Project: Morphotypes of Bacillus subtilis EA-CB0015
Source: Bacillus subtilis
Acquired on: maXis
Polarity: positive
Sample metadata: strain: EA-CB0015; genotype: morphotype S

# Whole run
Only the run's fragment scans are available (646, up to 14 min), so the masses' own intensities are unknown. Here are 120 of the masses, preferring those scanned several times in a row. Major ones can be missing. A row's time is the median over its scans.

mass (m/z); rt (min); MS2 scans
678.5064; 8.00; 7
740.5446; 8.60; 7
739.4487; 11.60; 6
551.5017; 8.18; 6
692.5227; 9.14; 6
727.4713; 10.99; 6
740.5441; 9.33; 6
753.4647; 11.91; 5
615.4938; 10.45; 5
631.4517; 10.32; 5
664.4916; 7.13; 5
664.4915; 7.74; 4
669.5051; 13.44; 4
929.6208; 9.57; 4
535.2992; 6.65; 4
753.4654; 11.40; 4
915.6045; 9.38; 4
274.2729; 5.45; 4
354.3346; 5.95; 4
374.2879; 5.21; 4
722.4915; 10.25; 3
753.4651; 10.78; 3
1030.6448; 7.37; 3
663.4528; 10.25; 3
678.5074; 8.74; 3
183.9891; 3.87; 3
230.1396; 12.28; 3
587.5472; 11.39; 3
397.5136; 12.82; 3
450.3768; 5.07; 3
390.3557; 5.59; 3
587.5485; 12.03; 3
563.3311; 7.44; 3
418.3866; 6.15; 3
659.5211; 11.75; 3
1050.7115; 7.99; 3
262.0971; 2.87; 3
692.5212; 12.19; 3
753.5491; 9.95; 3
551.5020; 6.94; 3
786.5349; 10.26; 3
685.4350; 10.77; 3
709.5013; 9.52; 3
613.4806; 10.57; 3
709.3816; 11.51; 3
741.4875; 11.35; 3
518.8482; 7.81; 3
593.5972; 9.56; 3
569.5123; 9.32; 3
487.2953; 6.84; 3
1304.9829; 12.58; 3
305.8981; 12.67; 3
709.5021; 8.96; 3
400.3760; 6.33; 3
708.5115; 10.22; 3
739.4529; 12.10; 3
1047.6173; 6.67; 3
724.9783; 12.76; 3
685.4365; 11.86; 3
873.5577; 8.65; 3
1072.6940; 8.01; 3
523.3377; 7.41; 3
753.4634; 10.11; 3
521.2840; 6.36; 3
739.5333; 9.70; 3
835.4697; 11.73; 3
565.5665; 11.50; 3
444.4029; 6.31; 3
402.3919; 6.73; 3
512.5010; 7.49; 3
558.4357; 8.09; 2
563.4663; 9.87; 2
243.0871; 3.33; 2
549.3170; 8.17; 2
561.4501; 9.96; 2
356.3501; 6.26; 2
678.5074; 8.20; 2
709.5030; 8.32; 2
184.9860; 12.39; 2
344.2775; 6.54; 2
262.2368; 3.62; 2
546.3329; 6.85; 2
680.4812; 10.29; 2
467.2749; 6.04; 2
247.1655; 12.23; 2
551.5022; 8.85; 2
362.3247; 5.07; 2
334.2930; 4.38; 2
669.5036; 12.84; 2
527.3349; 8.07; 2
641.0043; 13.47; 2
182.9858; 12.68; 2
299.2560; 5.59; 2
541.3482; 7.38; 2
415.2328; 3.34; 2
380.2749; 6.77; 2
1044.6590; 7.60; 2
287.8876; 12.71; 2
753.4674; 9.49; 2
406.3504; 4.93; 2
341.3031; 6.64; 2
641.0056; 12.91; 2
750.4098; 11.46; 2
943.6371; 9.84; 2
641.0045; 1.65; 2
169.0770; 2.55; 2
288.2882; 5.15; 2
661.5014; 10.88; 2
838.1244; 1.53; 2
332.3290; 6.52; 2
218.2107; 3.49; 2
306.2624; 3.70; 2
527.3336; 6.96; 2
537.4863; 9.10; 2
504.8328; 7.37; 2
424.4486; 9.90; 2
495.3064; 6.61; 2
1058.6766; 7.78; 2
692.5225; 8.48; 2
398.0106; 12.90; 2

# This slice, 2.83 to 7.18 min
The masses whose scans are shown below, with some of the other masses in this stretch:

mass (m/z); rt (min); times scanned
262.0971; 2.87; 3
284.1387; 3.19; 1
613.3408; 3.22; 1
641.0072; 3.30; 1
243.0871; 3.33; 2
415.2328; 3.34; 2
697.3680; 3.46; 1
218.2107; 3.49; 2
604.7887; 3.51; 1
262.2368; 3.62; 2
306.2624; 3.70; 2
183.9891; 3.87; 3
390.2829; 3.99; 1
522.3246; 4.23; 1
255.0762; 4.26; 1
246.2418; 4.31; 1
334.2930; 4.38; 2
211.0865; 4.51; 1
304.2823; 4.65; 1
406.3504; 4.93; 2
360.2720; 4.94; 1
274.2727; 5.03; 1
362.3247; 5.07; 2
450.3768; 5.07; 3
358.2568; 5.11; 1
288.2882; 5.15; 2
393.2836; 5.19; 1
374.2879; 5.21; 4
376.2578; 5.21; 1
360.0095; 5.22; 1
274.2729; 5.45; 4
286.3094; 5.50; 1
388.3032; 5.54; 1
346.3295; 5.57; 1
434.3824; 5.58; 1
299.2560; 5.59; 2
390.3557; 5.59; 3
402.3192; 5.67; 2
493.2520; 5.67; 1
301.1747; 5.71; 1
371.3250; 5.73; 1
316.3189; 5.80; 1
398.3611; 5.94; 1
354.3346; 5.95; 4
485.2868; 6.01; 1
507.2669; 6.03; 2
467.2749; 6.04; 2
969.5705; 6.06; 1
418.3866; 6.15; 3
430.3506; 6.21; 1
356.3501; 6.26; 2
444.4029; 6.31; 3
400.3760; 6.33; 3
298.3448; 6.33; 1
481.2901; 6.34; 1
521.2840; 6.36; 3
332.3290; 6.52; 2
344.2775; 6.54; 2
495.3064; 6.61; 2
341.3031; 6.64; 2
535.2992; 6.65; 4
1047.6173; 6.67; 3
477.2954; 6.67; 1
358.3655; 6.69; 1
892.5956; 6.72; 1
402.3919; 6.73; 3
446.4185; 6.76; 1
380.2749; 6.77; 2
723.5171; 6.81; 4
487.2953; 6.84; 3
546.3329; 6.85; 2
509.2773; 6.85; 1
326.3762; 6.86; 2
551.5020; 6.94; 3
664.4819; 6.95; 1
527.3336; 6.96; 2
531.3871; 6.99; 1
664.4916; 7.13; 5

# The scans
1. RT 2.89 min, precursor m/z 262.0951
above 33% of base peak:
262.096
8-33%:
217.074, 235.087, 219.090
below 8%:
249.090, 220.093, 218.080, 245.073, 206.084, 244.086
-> Best ion formula, uncertain: C16H12N3O+. A better scan would help confirm this.

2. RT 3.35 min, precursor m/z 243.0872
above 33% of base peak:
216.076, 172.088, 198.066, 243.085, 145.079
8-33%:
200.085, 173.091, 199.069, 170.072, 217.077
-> Assigned ions: 216.076 C11H10N3O2+, 198.066 C11H8N3O+, 172.088 C10H10N3+, 170.072 C10H8N3+. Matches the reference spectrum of lumichrome. Formula C12H10N4O2, ion [M+H]+, structure c1(=O)[nH]c(=O)[nH]c2nc3cc(C)c(C)cc3nc12.

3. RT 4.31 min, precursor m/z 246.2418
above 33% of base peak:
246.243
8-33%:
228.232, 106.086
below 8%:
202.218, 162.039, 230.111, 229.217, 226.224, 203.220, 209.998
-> Peaks explained: 229.217 C14H29O2+, 228.232 C14H30NO+, 202.218 C12H28NO+. Composition C14H32NO2+; not identified further.

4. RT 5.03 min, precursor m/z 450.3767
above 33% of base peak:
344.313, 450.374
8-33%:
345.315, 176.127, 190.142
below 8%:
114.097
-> Best ion formula, uncertain: C24H52NO6+. A better scan would help confirm this.

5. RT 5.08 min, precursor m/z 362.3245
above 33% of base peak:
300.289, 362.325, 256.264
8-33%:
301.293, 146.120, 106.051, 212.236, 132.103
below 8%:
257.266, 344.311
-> Candidate ion formulas, none certain: C20H44NO4+, score 0.80. Assuming C20H44NO4+: assigned ions: 300.289 C18H38NO2+, 256.264 C16H34NO+.

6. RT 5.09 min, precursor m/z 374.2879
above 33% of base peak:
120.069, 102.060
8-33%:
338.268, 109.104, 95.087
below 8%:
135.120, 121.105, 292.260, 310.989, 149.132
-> Composition C20H40NO5+; not identified further. A better scan would help confirm this. Some main peaks are unassigned, so the spectrum may be mixed.

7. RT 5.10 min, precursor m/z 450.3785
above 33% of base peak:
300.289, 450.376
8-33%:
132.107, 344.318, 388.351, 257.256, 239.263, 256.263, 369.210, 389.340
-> Likely formula C24H51NO6 ([M+H]+, ion C24H52NO6+). A better scan would help confirm this.
Ranked candidates for C24H51NO6 [M+H]+:
  12% CCCCCCCCCCCCN(CCOCCO)CCOCCOCCOCCO (in silico)
  5% CCCCCCCCCCCCN(CCOCCOCCO)CCOCCOCCO
  83% not listed

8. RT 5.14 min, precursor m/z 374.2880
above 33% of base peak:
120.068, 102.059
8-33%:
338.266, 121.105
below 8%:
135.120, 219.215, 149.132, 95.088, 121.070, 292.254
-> Composition C20H40NO5+; not identified further. Some main peaks are unassigned, so the spectrum may be mixed.

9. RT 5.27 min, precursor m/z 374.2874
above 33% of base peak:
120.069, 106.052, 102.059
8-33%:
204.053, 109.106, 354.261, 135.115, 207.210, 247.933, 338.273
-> Composition C20H40NO5+; not identified further. A better scan would help confirm this. Some main peaks are unassigned, so the spectrum may be mixed.

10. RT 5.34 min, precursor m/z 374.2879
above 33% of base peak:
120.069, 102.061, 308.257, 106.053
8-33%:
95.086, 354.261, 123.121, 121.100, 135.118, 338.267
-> Fragments: 338.267 C20H36NO3+, 308.257 C19H34NO2+, 135.118 C10H15+, 121.100 C9H13+, 95.086 C7H11+. Best ion formula, uncertain: C20H40NO5+. Some main peaks are unassigned, so the spectrum may be mixed.

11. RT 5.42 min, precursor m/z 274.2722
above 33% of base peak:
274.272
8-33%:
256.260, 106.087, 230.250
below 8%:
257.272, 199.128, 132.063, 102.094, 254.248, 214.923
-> Fragments: 230.250 C14H32NO+, 106.087 C4H12NO2+. Best ion formula, uncertain: C16H36NO2+.

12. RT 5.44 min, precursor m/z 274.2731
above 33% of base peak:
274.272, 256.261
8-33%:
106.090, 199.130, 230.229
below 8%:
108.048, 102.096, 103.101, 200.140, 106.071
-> Best ion formula, uncertain: C16H36NO2+.

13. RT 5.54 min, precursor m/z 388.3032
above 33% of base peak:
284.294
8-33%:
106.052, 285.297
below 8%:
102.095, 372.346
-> Candidate ion formulas, none certain: C21H42NO5+, score 0.22.

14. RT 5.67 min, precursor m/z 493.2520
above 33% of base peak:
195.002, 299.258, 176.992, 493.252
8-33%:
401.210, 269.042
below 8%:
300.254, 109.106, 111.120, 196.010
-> Fragments: 299.258 C18H35O3+, 195.002 C3H9NaO6P+. Lipid LPG 15:0 (C21H43O9P, [M+Na]+); chains and positions are not fixed.

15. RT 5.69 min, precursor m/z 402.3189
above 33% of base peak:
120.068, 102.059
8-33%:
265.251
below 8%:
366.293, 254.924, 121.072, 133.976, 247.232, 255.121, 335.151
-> Composition C22H44NO5+; not identified further. A better scan would help confirm this. Some main peaks are unassigned, so the spectrum may be mixed.

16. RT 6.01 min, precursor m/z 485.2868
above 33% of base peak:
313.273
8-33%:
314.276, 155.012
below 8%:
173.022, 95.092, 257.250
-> Peaks explained: 313.273 C19H37O3+, 173.022 C3H10O6P+. [M+H]+ of LPG 16:0, C22H45O9P; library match, given at the level the spectrum supports.

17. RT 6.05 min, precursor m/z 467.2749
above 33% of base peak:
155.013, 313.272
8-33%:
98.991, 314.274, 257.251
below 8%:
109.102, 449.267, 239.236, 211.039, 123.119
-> Assigned product ions: 449.267 C22H42O7P+, 313.272 C19H37O3+, 109.102 C8H13+. Composition C22H44O8P+; not identified further. Likely class: Glycerophospholipids.

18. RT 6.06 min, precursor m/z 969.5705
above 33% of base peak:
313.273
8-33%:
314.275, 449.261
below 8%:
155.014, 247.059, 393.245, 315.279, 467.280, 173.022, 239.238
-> Comes out with scan 16, and the two masses fit one molecule, C22H45O9P, as [M+H]+ there and [2M+H]+ here. A weak lead: LPG 16:0, C22H45O9P, [2M+H]+. This ion alone may not settle the call.

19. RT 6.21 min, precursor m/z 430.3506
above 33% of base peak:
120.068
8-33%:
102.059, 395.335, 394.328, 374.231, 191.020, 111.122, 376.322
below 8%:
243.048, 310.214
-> Composition C24H48NO5+; not identified further. Some main peaks are unassigned, so the spectrum may be mixed.

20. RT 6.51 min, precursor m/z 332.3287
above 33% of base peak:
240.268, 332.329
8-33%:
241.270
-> [M]+ of C23H42N: Benzyl-dimethyl-tetradecylammonium, CCCCCCCCCCCCCC[N+](C)(C)Cc1ccccc1, or an isomer much like it. Likely class: Benzene and substituted derivatives.

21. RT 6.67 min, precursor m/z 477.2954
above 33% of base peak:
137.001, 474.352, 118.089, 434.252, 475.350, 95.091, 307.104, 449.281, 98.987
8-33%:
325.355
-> Best ion formula, uncertain: C24H46O7P+. This ion alone may not settle the call. Some main peaks are unassigned, so the spectrum may be mixed.

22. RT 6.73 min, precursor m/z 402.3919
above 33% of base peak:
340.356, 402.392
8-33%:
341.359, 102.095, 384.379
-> Candidate ion formulas, none certain: C24H52NO3+, score 0.70. The first would be C24H51NO3 as [M+H]+.

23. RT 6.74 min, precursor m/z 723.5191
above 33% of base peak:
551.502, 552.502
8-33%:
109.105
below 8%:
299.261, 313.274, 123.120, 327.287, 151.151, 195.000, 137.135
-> Fragment formulas: 551.502 C35H67O4+, 313.274 C19H37O3+, 299.261 C18H35O3+. Likely formula C38H75O10P ([M+H]+, ion C38H76O10P+). Likely class: Glycerophospholipids.

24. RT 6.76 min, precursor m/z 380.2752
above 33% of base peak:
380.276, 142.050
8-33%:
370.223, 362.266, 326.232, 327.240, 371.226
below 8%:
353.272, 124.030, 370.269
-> Best ion formula, uncertain: C20H39NNaO4+. This ion alone may not settle the call.

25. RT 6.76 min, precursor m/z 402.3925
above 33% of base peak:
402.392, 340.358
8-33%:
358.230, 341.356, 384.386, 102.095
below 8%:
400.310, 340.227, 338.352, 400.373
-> Candidate ion formulas, none certain: C24H52NO3+, score 0.08. Losses from the precursor: H2O to 384.386.

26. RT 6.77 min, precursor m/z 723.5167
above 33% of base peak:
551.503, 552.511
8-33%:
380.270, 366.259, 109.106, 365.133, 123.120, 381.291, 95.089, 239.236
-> Fragment formulas: 551.503 C35H67O4+, 239.236 C16H31O+. Likely formula C38H75O10P ([M+H]+, ion C38H76O10P+). Likely class: Glycerophospholipids.

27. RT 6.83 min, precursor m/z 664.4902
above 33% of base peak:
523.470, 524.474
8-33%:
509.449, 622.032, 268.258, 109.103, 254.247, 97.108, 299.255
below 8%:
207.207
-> Assigned product ions: 523.470 C33H63O4+, 254.247 C16H32NO+, 109.103 C8H13+. [M+H]+ of PE 30:0, C35H70NO8P (rule-based lipid annotation).

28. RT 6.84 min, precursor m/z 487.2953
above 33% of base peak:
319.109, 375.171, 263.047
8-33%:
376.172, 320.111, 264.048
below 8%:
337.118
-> Fragments: 375.171 C21H28O4P+, 319.109 C17H20O4P+, 263.047 C13H12O4P+. [M+H]+ of C29H43O4P; best candidate, uncertain: CC(C)(C)c1cc2c(c(C(C)(C)C)c1)OP(=O)(O)Oc1c(cc(C(C)(C)C)cc1C(C)(C)C)C2. Likely class: Organic phosphoric acids and derivatives.
Ranked candidates for C29H43O4P [M+H]+:
  52% CC(C)(C)c1cc2c(c(C(C)(C)C)c1)OP(=O)(O)Oc1c(cc(C(C)(C)C)cc1C(C)(C)C)C2
  4% CC(C)(C)c1ccc2c(C(C)(C)C)c1Cc1c(C(C)(C)C)ccc(c1C(C)(C)C)OP(=O)(O)O2
  4% COP1(=O)Oc2c(cc(C(C)(C)C)cc2C(C)(C)C)-c2cc(C(C)(C)C)cc(C(C)(C)C)c2O1
  4% CC(C)(C)c1cc2c(c(C(C)(C)C)c1)Cc1c(cc(C(C)(C)C)cc1C(C)(C)C)OP(=O)(O)O2
  36% not listed

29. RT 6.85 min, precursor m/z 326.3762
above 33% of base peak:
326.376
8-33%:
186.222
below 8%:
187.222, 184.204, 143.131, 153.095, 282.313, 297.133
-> Tentatively Didecyl-dimethylammonium, CCCCCCCCCC[N+](C)(C)CCCCCCCCCC or a related isomer (C22H48N, [M]+). Likely class: Organonitrogen compounds. A better scan would help confirm this.
Ranked candidates for C22H48N [M]+:
  31% Didecyl-dimethylammonium, CCCCCCCCCC[N+](C)(C)CCCCCCCCCC
  69% not listed

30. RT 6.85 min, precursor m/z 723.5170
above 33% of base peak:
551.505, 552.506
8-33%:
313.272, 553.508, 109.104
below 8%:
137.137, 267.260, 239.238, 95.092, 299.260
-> Fragments: 551.505 C35H67O4+, 313.272 C19H37O3+, 299.260 C18H35O3+, 239.238 C16H31O+. Likely formula C38H75O10P ([M+H]+, ion C38H76O10P+). Likely class: Glycerophospholipids.

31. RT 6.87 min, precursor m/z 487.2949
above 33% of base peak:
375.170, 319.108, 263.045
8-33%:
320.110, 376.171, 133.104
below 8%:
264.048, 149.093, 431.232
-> Fragment formulas: 375.170 C21H28O4P+, 319.108 C17H20O4P+, 263.045 C13H12O4P+. [M+H]+ of C29H43O4P; best candidate, uncertain: CC(C)(C)c1cc2c(c(C(C)(C)C)c1)OP(=O)(O)Oc1c(cc(C(C)(C)C)cc1C(C)(C)C)C2.
Ranked candidates for C29H43O4P [M+H]+:
  57% CC(C)(C)c1cc2c(c(C(C)(C)C)c1)OP(=O)(O)Oc1c(cc(C(C)(C)C)cc1C(C)(C)C)C2
  43% not listed

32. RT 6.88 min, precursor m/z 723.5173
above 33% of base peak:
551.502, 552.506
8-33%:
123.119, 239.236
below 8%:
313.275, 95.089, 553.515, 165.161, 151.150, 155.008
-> Assigned ions: 551.502 C35H67O4+, 313.275 C19H37O3+, 239.236 C16H31O+, 151.150 C11H19+. Likely formula C38H75O10P ([M+H]+, ion C38H76O10P+). Likely class: Glycerophospholipids.

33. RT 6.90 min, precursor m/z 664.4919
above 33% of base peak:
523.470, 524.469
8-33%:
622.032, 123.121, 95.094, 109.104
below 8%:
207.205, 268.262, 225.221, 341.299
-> Fragment formulas: 524.469 C32H62NO4+, 268.262 C17H34NO+. [M+H]+ of PE 30:0, C35H70NO8P (rule-based lipid annotation).

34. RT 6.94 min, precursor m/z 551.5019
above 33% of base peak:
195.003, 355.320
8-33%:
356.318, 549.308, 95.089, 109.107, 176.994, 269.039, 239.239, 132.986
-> Fragments: 355.320 C22H43O3+, 239.239 C16H31O+. Best ion formula, uncertain: C35H67O4+. Some main peaks are unassigned, so the spectrum may be mixed.

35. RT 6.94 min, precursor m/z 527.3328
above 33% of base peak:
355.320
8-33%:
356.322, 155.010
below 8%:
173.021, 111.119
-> Peaks explained: 355.320 C22H43O3+, 173.021 C3H10O6P+, 155.010 C3H8O5P+. Probably LPG 19:0, C25H51O9P, as [M+H]+.

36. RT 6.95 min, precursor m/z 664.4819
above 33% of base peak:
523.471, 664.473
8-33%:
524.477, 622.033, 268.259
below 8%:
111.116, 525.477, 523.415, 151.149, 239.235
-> By mass alone: 151.149 C11H19+, 111.116 C8H15+.

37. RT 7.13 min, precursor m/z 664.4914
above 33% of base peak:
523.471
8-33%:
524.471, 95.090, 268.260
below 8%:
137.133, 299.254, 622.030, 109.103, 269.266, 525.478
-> Assigned ions: 523.471 C33H63O4+, 137.133 C10H17+, 109.103 C8H13+. [M+H]+ of PE 30:0, C35H70NO8P (rule-based lipid annotation).

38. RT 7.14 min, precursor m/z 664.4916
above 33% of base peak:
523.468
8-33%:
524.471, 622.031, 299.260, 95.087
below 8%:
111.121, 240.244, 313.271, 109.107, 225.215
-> Lipid: PE 30:0 (C35H70NO8P, [M+H]+).

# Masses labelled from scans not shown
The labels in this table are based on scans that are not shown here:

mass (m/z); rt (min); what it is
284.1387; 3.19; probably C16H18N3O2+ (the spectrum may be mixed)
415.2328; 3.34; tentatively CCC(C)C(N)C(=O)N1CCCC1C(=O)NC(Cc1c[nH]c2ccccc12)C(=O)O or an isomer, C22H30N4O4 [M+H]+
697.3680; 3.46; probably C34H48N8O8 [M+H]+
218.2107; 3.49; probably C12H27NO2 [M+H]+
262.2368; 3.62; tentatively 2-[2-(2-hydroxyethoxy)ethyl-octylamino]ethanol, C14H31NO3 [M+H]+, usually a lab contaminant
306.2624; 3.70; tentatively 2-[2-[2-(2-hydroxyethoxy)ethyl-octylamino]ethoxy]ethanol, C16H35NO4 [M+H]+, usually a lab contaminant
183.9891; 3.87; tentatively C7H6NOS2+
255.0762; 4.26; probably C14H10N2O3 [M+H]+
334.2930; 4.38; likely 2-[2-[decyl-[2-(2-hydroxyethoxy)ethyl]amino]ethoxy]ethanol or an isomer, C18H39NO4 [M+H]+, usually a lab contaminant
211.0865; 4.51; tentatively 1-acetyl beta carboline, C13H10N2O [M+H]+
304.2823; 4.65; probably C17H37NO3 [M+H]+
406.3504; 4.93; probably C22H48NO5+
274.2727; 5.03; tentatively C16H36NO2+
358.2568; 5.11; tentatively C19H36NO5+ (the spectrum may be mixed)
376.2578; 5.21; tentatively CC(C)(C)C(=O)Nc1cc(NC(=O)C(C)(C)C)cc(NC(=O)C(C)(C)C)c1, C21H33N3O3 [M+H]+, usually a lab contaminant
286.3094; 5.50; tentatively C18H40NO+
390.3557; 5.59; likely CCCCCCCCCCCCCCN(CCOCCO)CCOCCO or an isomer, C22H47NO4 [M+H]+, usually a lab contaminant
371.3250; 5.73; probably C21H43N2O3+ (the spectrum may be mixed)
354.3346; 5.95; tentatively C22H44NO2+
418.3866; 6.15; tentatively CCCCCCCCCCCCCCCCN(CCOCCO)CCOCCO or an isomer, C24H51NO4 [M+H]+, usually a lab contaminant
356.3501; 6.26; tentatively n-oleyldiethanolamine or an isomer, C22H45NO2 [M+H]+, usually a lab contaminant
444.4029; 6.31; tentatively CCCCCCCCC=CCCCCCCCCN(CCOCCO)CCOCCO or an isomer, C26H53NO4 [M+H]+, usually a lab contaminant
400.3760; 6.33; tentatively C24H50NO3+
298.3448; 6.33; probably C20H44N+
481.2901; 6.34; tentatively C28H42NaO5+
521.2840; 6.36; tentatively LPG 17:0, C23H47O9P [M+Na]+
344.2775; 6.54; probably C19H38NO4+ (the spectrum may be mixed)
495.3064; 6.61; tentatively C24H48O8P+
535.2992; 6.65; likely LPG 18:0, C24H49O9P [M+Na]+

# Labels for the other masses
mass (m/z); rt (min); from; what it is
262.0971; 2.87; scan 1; tentatively C16H12N3O+
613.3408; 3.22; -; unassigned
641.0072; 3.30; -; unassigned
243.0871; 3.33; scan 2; putatively lumichrome, C12H10N4O2 [M+H]+
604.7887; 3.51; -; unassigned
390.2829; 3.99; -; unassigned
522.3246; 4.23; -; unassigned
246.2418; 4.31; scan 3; C14H32NO2+
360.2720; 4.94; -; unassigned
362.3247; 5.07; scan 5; unassigned
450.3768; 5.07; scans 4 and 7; probably C24H51NO6 [M+H]+
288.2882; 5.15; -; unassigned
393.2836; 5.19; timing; probably [M+NH4]+ of the molecule that gives 376.2578 (C21H33N3O3), usually a lab contaminant
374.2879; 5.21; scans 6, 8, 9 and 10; probably C20H40NO5+ (the spectrum may be mixed)
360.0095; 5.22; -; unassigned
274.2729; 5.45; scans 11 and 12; tentatively C16H36NO2+
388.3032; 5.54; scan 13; unassigned
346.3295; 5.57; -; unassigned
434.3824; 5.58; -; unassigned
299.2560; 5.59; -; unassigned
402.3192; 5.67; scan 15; probably C22H44NO5+ (the spectrum may be mixed)
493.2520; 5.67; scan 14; LPG 15:0, C21H43O9P [M+Na]+
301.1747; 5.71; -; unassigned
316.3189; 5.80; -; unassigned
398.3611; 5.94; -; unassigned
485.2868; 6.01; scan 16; putatively LPG 16:0, C22H45O9P [M+H]+
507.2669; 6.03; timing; probably [M+Na]+ of the molecule that gives 485.2868 (putatively LPG 16:0)
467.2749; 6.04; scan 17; C22H44O8P+
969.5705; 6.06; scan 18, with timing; probably [2M+H]+ of the molecule that gives 485.2868 (putatively LPG 16:0)
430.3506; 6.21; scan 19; probably C24H48NO5+ (the spectrum may be mixed)
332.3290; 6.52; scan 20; Benzyl-dimethyl-tetradecylammonium or an isomer, C23H42N [M]+, usually a lab contaminant
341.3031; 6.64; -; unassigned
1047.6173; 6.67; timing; probably [2M+Na]+ of the molecule that gives 535.2992 (likely LPG 18:0)
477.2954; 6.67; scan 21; tentatively C24H46O7P+ (the spectrum may be mixed)
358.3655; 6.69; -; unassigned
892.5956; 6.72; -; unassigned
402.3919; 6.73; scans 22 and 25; unassigned
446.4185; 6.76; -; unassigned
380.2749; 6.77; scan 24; tentatively C20H39NNaO4+
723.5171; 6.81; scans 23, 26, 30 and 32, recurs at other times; probably C38H75O10P [M+H]+ (perhaps background, or a peak's tail)
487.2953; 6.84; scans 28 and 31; tentatively CC(C)(C)c1cc2c(c(C(C)(C)C)c1)OP(=O)(O)Oc1c(cc(C(C)(C)C)cc1C(C)(C)C)C2, C29H43O4P [M+H]+, usually a lab contaminant
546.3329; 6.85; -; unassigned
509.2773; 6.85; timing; probably [M+Na]+ of the molecule that gives 487.2953 (C29H43O4P), usually a lab contaminant
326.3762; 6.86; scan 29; tentatively Didecyl-dimethylammonium or an isomer, C22H48N [M]+, usually a lab contaminant
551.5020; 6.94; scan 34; tentatively C35H67O4+ (the spectrum may be mixed)
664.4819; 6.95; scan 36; unassigned
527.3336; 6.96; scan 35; likely LPG 19:0, C25H51O9P [M+H]+
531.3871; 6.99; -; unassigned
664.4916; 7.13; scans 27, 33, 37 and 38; PE 30:0, C35H70NO8P [M+H]+

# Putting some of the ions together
- At 5.21 min, 2 masses probably come from one molecule, tentatively CC(C)(C)C(=O)Nc1cc(NC(=O)C(C)(C)C)cc(NC(=O)C(C)(C)C)c1 (C21H33N3O3), usually a lab contaminant: 376.2578 [M+H]+ and 393.2836 [M+NH4]+.
- At 6.01 min, 3 masses probably come from one molecule, putatively LPG 16:0 (C22H45O9P): 485.2868 [M+H]+, 507.2669 [M+Na]+ and 969.5705 [2M+H]+.
- At 6.65 min, 2 masses probably come from one molecule, likely LPG 18:0 (C24H49O9P): 535.2992 [M+Na]+ and 1047.6173 [2M+Na]+.
- At 6.84 min, 2 masses probably come from one molecule, tentatively CC(C)(C)c1cc2c(c(C(C)(C)C)c1)OP(=O)(O)Oc1c(cc(C(C)(C)C)cc1C(C)(C)C)C2 (C29H43O4P), usually a lab contaminant: 487.2953 [M+H]+ and 509.2773 [M+Na]+.